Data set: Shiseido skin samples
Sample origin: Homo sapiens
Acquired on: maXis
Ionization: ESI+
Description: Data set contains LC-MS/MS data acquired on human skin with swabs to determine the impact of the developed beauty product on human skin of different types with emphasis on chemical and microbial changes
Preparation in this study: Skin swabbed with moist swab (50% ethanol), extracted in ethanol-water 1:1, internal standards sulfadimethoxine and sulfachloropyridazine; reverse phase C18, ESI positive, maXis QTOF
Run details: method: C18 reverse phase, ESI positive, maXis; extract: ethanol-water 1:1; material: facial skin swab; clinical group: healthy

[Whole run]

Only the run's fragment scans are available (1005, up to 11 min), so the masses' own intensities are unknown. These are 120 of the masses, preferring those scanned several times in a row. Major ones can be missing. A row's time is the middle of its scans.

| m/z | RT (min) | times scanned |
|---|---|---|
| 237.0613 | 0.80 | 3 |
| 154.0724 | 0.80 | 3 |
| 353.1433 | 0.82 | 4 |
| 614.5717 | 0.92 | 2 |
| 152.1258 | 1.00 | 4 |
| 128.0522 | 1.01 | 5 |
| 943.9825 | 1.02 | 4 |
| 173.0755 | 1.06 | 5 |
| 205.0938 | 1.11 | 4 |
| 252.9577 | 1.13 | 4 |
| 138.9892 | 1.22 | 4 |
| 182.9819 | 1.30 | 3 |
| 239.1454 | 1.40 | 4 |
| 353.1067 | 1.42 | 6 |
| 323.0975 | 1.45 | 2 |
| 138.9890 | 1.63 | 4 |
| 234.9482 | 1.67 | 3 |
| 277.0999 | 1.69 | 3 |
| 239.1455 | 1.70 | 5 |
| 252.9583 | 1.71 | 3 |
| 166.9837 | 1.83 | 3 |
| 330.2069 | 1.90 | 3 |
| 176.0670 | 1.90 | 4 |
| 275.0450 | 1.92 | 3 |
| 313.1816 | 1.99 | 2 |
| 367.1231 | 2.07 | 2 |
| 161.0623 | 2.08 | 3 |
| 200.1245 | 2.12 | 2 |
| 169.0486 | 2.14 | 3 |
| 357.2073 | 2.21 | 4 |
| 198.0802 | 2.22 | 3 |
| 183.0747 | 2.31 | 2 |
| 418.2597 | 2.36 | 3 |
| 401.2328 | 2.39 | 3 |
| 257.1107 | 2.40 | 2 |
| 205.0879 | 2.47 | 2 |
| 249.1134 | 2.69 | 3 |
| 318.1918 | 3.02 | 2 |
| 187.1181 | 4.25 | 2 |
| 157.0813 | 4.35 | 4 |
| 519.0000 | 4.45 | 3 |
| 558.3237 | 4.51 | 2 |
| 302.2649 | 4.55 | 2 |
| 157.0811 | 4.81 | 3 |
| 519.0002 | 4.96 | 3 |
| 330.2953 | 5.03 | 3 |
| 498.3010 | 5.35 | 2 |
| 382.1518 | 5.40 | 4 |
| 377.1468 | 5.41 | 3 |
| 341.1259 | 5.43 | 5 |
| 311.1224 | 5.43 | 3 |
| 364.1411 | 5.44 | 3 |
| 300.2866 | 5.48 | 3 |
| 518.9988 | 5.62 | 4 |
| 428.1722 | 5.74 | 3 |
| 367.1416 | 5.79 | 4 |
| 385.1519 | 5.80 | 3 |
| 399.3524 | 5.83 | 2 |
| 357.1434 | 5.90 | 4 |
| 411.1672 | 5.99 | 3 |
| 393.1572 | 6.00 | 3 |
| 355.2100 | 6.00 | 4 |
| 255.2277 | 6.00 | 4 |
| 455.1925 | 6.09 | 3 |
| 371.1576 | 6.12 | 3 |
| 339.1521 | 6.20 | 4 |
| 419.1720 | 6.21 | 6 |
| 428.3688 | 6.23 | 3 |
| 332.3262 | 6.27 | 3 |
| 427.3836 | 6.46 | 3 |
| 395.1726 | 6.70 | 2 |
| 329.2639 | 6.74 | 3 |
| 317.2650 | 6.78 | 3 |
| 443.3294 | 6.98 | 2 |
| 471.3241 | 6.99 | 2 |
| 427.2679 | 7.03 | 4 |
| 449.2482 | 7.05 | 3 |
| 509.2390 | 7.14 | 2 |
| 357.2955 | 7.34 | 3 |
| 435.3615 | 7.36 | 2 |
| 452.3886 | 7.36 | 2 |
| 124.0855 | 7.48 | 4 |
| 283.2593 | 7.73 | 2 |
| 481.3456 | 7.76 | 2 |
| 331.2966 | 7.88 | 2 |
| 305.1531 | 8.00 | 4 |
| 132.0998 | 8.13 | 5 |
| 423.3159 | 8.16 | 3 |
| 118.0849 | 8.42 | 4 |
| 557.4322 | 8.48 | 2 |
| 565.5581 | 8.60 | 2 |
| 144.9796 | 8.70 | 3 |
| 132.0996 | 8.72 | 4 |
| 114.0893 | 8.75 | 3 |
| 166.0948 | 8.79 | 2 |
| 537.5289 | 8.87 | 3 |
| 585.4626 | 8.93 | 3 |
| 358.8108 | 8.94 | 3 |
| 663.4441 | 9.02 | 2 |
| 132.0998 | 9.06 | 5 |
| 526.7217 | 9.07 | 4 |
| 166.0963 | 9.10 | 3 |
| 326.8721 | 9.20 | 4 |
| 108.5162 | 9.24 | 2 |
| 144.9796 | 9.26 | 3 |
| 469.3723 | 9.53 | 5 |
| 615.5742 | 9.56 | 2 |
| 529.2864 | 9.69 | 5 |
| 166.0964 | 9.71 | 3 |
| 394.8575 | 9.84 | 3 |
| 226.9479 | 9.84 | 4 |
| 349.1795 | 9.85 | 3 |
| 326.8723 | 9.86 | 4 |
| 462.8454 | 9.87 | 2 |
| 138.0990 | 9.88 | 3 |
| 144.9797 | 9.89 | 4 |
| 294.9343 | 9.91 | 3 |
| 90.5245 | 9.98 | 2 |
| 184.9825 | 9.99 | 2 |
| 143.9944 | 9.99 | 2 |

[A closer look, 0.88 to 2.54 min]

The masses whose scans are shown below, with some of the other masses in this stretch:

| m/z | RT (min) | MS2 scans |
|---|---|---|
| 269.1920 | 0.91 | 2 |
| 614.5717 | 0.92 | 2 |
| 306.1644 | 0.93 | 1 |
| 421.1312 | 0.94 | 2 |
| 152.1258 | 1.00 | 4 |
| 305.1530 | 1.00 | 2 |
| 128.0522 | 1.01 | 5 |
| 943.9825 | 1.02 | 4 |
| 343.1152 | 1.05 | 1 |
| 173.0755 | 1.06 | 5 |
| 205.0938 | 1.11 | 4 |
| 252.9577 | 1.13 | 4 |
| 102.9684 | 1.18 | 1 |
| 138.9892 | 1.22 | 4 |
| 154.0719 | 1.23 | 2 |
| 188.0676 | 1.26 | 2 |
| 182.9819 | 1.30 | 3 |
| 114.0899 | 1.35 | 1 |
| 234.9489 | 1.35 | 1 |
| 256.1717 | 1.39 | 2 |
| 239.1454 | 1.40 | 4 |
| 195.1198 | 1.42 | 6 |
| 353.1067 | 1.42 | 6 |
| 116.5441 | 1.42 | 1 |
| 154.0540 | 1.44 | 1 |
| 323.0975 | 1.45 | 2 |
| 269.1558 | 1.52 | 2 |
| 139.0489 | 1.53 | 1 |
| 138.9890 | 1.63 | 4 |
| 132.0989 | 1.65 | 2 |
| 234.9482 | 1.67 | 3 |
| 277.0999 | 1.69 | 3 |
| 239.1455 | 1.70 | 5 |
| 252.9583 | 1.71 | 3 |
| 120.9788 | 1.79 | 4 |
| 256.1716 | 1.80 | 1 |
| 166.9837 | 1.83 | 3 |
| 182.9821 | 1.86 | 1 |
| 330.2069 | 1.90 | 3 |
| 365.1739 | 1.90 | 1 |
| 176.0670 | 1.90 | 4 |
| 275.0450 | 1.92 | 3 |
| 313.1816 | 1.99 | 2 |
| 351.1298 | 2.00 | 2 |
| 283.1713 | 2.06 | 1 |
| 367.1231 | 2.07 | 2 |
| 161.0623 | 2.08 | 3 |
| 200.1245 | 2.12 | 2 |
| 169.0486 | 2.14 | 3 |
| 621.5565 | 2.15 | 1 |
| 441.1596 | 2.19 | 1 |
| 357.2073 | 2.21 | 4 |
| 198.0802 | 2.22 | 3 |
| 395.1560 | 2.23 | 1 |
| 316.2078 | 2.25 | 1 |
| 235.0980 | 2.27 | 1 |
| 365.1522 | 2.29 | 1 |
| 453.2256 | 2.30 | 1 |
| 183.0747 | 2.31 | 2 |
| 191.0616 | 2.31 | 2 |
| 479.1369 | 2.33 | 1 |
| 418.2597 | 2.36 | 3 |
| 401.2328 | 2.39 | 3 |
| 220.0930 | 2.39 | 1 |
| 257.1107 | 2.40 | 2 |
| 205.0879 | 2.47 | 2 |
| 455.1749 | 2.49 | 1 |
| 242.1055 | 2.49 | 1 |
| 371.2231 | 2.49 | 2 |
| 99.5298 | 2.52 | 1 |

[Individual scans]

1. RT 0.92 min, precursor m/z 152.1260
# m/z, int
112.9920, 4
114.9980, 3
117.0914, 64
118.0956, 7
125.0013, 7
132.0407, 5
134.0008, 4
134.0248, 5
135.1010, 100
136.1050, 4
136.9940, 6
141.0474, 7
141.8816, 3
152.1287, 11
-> Ion C6H18NO3+, likely [M+NH4]+ of C6H14O3; structure open. Confidence 0.79. Likely class: Organooxygen compounds.
Annotated peaks: 152.1287 = precursor; 135.1010 = C6H15O3+ (NH3 lost); 117.0914 = C6H13O2+ (H2O + NH3 lost)
Structure candidates for C6H14O3 [M+NH4]+, most likely first: 1,1'-oxydi-2-propanol, CC(O)COCC(C)O (17%); poly(propylene glycol) macromolecule, CC(O)COC(C)CO (12%); 3-(3-hydroxypropoxy)propan-1-ol, OCCCOCCCO (7%); other (64%)

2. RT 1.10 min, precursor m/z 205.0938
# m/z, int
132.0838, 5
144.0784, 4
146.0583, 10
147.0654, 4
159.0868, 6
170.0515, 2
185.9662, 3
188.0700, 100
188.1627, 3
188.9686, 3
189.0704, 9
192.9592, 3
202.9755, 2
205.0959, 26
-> Ranked ion formulas (unconfirmed): C9H12F3N2+, score 0.21.

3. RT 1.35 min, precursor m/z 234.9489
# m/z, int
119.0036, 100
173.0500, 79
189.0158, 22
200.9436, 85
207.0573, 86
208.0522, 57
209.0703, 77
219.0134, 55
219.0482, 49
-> Reads as inorganic or metal-containing ion. This scan alone may not settle the call. Confidence 0.52.

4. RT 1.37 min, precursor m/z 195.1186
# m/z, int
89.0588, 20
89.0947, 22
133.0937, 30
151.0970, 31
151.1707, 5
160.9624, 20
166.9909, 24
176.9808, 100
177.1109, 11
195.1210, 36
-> No annotation.

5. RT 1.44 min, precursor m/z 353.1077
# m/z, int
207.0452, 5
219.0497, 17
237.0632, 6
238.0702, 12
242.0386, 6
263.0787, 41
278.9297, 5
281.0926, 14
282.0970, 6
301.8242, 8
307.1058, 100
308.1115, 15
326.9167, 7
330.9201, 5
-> Ranked ion formulas (unconfirmed): C14H17N4O7+, score 0.10.

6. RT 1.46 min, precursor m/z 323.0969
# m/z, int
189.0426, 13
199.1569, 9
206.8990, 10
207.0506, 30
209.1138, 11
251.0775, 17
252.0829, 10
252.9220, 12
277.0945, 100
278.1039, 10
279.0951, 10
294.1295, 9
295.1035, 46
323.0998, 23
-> Ion formula probably C16H16N2NaO4+. Confidence 0.61.
Annotated peaks: 323.0998 = precursor; 295.1035 = C15H16N2NaO3+ (CO lost); 277.0945 = C15H14N2NaO2+ (CH2O2 lost); 251.0775 = C13H12N2NaO2+ (C3H4O2 lost); 189.0426 = C11H6N2Na+

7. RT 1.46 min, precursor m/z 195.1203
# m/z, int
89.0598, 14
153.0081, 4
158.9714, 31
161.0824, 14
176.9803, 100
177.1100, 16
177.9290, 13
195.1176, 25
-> Precursor loses H2O to 177.1100.

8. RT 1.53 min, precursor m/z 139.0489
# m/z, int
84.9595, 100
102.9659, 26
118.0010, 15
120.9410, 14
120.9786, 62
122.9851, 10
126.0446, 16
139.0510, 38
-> The ion is C6H7N2O2+. This scan alone may not settle the call. Some main peaks are unassigned, so the spectrum may be mixed.

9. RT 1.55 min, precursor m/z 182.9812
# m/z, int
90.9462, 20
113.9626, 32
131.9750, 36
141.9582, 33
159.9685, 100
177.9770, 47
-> Reads as inorganic or metal-containing ion. Confidence 0.80.

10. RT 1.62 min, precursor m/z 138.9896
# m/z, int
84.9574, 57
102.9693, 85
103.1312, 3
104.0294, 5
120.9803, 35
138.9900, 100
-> Reads as calcium adduct ion (CaCH7O5+). Confidence 0.79.

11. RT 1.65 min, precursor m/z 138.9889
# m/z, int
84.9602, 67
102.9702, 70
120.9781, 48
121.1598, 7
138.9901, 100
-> Reads as inorganic or metal-containing ion. Confidence 0.80.

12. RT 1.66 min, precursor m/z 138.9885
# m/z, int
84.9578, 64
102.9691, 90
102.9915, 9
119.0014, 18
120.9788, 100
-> Reads as inorganic or metal-containing ion. This scan alone may not settle the call. Confidence 0.78.

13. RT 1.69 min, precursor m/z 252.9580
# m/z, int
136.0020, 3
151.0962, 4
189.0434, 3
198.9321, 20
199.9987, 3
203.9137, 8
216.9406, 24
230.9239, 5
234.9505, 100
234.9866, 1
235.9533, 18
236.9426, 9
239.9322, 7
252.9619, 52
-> Reads as inorganic or metal-containing ion. Confidence 0.80.

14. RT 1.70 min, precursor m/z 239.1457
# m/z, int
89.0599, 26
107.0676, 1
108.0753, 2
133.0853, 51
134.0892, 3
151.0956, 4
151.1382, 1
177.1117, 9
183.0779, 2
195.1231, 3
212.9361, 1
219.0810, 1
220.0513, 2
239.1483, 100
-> Likely pentaethylene glycol, OCCOCCOCCOCCOCCO (C10H22O6, [M+H]+). Confidence 0.87. Likely class: Organooxygen compounds.
Annotated peaks: 239.1483 = precursor; 195.1231 = C8H19O5+ (C2H4O lost); 177.1117 = C8H17O4+ (*CCOCCOCCOCCO); 151.0956 = C6H15O4+ (*OCCOCCOCCO); 133.0853 = C6H13O3+ (*CCOCCOCCO); 89.0599 = C4H9O2+ (*CCOCCO)
Structure candidates for C10H22O6 [M+H]+, most likely first: pentaethylene glycol, OCCOCCOCCOCCOCCO (87%); other (13%)

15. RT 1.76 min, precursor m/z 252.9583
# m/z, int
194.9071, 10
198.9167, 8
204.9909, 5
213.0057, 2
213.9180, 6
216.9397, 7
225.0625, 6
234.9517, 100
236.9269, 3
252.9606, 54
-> Reads as inorganic or metal-containing ion. This scan alone may not settle the call. Confidence 0.78.

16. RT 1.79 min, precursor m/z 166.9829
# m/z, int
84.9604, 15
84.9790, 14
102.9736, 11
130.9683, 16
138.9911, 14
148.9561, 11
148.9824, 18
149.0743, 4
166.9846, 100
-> Reads as inorganic or metal-containing ion. This scan alone may not settle the call. Confidence 0.65.

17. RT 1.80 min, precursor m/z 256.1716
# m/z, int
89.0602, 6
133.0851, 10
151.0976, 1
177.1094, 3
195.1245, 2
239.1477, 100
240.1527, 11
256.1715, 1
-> Ranked ion formulas (unconfirmed): C14H26NOS+, score 0.20.

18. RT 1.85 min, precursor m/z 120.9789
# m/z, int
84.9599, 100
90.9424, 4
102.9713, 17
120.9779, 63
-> Reads as inorganic or metal-containing ion. This scan alone may not settle the call. Confidence 0.77.

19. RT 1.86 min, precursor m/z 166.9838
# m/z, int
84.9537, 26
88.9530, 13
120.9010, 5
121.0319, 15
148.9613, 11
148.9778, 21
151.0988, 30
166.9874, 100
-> Reads as inorganic or metal-containing ion. This scan alone may not settle the call. Confidence 0.64.

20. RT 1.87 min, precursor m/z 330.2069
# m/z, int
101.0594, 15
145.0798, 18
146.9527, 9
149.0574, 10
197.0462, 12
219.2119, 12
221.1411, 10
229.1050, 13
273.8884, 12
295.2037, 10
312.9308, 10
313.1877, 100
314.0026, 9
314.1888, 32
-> Ion formula probably C20H28NO3+. This scan alone may not settle the call. Some main peaks are unassigned, so the spectrum may be mixed.

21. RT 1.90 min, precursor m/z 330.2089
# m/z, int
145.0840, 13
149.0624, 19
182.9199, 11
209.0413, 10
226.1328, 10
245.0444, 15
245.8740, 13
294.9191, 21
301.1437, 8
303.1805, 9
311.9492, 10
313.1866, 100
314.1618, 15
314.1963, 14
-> Ion formula probably C20H28NO3+. This scan alone may not settle the call. Some main peaks are unassigned, so the spectrum may be mixed.

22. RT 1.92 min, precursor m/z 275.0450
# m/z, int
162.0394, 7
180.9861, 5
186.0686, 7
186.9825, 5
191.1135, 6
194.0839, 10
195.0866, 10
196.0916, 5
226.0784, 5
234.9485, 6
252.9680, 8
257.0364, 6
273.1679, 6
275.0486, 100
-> Precursor loses H2O to 257.0364, SO3 to 195.0866.

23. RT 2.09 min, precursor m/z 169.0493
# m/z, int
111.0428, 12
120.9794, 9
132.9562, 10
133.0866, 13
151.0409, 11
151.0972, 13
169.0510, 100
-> Ion C8H9O4+, likely [M+H]+ of C8H8O4; structure open.

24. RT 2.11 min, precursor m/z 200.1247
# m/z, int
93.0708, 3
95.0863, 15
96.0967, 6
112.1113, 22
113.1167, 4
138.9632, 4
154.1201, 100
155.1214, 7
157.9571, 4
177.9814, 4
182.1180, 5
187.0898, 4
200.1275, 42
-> Precursor loses CH2O2 to 154.1201. By mass alone: 95.0863 C7H11+.

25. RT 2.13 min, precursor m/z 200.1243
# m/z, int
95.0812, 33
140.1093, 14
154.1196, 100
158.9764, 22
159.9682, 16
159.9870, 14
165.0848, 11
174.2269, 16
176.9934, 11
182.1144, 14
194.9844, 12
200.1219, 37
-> Precursor loses H2O to 182.1144, CH2O2 to 154.1196.

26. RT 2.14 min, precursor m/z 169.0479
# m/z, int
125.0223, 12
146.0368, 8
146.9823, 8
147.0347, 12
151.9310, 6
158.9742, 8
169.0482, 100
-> Ion formula probably C8H9O4+. This scan alone may not settle the call.

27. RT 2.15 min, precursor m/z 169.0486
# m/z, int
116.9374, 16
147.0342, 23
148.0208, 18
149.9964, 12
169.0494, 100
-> Ion formula probably C8H9O4+. This scan alone may not settle the call.

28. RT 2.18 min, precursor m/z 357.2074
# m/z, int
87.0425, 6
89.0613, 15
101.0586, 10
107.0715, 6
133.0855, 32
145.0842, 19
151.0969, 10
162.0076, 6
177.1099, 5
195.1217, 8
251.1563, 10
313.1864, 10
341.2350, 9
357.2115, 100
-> By mass alone: 89.0613 C4H9O2+, 87.0425 C4H7O2+.

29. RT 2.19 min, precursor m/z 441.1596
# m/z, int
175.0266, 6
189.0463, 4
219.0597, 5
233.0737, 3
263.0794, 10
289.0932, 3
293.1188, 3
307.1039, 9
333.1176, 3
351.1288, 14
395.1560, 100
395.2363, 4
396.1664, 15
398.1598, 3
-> Precursor loses CH2O2 to 395.1560. Ranked ion formulas (unconfirmed): C22H25N4O4S+, score 0.20.

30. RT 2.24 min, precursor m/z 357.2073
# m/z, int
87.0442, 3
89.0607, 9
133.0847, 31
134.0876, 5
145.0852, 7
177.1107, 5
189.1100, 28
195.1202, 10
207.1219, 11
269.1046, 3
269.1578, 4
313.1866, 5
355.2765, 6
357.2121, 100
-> Ion formula probably C15H33O9+. Confidence 0.69.
Annotated peaks: 357.2121 = precursor; 313.1866 = C13H29O8+ (C2H4O lost); 269.1578 = C11H25O7+ (C4H8O2 lost); 207.1219 = C9H19O5+; 177.1107 = C8H17O4+; 145.0852 = C7H13O3+; 133.0847 = C6H13O3+; 89.0607 = C4H9O2+; 87.0442 = C4H7O2+
Structure candidates for C15H32O9 [M+H]+, most likely first: 1,3-bis[2-[2-(2-hydroxyethoxy)ethoxy]ethoxy]propan-2-ol, OCCOCCOCCOCC(O)COCCOCCOCCO (5%); OCCOCCOCC(COCCOCCO)OCCOCCO (5%); other (90%)

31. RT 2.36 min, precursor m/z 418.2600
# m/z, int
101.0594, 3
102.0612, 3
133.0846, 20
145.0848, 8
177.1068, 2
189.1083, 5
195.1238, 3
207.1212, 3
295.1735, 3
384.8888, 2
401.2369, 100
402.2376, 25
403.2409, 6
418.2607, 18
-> Ion C17H40NO10+, likely [M+NH4]+ of C17H36O10; structure open. Confidence 0.85. Likely class: Glycerolipids.
Annotated peaks: 418.2607 = precursor; 401.2369 = C17H37O10+ (NH3 lost); 145.0848 = C7H13O3+; 133.0846 = C6H13O3+
Structure candidates for C17H36O10 [M+NH4]+, most likely first: OCCOCCOCCOCCOCC(O)COCCOCCOCCO (in silico) (6%); OCCOCCOCCOCCOCCOCC(O)COCCOCCO (in silico) (5%); other (89%)

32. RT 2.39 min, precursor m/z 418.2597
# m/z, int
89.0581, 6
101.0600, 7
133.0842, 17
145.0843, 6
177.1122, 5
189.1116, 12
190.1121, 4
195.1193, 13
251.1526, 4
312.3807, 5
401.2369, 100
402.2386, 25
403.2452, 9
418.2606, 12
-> Ion formula probably C17H40NO10+. Another ion of the same compound would help confirm this. Confidence 0.70.
Annotated peaks: 418.2606 = precursor; 401.2369 = C17H37O10+ (NH3 lost); 195.1193 = C15H15+; 189.1116 = C9H17O4+; 177.1122 = C8H17O4+; 145.0843 = C7H13O3+; 133.0842 = C6H13O3+; 101.0600 = C5H9O2+; 89.0581 = C4H9O2+

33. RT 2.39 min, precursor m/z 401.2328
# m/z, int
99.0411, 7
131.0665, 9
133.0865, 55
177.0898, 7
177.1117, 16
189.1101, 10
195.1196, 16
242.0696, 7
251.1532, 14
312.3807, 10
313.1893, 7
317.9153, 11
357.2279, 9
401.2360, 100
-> Comes out with scan 31, and the two masses fit one molecule, C17H36O10, as [M+NH4]+ there and [M+H]+ here. Going by this scan only: Unknown.

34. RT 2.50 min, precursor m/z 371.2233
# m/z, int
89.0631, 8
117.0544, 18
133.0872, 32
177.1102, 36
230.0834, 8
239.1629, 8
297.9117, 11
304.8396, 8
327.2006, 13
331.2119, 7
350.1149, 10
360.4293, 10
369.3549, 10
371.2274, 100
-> The ion is C16H35O9+. This scan alone may not settle the call.

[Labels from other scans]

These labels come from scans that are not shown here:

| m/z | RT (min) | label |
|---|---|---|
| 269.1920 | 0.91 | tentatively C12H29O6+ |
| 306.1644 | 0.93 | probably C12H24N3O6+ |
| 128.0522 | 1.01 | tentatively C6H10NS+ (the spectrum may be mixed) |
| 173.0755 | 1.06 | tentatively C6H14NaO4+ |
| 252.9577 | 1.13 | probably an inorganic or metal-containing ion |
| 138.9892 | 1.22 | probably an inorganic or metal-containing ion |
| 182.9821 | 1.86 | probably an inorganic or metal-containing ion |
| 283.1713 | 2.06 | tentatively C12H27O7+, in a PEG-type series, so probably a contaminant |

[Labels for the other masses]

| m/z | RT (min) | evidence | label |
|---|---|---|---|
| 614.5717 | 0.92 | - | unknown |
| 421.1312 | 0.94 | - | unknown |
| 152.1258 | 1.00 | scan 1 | probably C6H14O3 [M+NH4]+ |
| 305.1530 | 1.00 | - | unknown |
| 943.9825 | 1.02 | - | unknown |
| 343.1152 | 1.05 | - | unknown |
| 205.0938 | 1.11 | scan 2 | unknown |
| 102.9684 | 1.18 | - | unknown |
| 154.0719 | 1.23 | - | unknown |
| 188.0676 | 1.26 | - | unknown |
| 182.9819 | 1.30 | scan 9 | probably an inorganic or metal-containing ion |
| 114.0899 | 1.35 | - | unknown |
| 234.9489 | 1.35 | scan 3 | probably an inorganic or metal-containing ion |
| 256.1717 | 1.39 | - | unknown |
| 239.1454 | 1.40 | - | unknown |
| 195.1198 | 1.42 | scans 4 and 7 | unknown |
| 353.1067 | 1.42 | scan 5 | unknown |
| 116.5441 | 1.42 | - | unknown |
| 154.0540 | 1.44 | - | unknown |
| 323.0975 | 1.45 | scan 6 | tentatively C16H16N2NaO4+ |
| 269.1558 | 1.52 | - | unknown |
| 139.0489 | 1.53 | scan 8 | probably C6H7N2O2+ (the spectrum may be mixed) |
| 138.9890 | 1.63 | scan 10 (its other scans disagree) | probably a calcium adduct ion |
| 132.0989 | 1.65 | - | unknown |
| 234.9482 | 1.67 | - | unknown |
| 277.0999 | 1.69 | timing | probably [M+K]+ of the molecule that gives 239.1455 (likely pentaethylene glycol), usually a lab contaminant |
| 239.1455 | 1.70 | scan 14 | likely pentaethylene glycol, C10H22O6 [M+H]+, usually a lab contaminant |
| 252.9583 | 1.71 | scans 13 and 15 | probably an inorganic or metal-containing ion |
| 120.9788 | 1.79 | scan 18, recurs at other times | probably an inorganic or metal-containing ion (perhaps background, or a peak's tail) |
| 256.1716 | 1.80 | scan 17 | unknown |
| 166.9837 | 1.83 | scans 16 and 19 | probably an inorganic or metal-containing ion |
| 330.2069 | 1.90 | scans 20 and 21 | tentatively C20H28NO3+ (the spectrum may be mixed) |
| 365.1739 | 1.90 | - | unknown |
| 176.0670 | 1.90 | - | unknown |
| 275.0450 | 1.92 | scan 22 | unknown |
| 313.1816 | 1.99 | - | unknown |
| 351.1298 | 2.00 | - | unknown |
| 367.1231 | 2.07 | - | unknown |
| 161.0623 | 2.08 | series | likely an ethoxylated polymer, in a series with steps of C2H4O |
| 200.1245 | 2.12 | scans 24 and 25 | unknown |
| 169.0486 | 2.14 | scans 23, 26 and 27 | probably C8H8O4 [M+H]+ |
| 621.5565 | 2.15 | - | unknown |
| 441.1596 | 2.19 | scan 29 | unknown |
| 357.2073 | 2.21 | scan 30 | tentatively C15H33O9+ |
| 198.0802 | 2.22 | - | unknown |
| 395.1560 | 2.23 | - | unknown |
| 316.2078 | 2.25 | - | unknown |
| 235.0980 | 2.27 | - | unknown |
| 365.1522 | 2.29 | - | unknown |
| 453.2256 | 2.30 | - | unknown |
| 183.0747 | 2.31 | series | likely an ethoxylated polymer, in a series with steps of C2H4O |
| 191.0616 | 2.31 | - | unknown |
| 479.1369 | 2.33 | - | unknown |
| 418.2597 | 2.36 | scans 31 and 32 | probably C17H36O10 [M+NH4]+ |
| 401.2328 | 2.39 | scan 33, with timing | probably [M+H]+ of the molecule that gives 418.2597 (C17H36O10) |
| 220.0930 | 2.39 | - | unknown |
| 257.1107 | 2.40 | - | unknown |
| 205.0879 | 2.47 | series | likely an ethoxylated polymer, in a series with steps of C2H4O |
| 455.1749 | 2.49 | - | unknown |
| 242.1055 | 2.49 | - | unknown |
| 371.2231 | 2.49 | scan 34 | probably C16H35O9+, in a PEG-type series, so probably a contaminant |
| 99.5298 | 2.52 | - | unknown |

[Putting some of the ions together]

- At 1.70 min, 2 masses probably come from one molecule, likely pentaethylene glycol (C10H22O6), usually a lab contaminant: 239.1455 [M+H]+ and 277.0999 [M+K]+.
- At 2.36 min, 2 masses probably come from one molecule, C17H36O10: 418.2597 [M+NH4]+ and 401.2328 [M+H]+.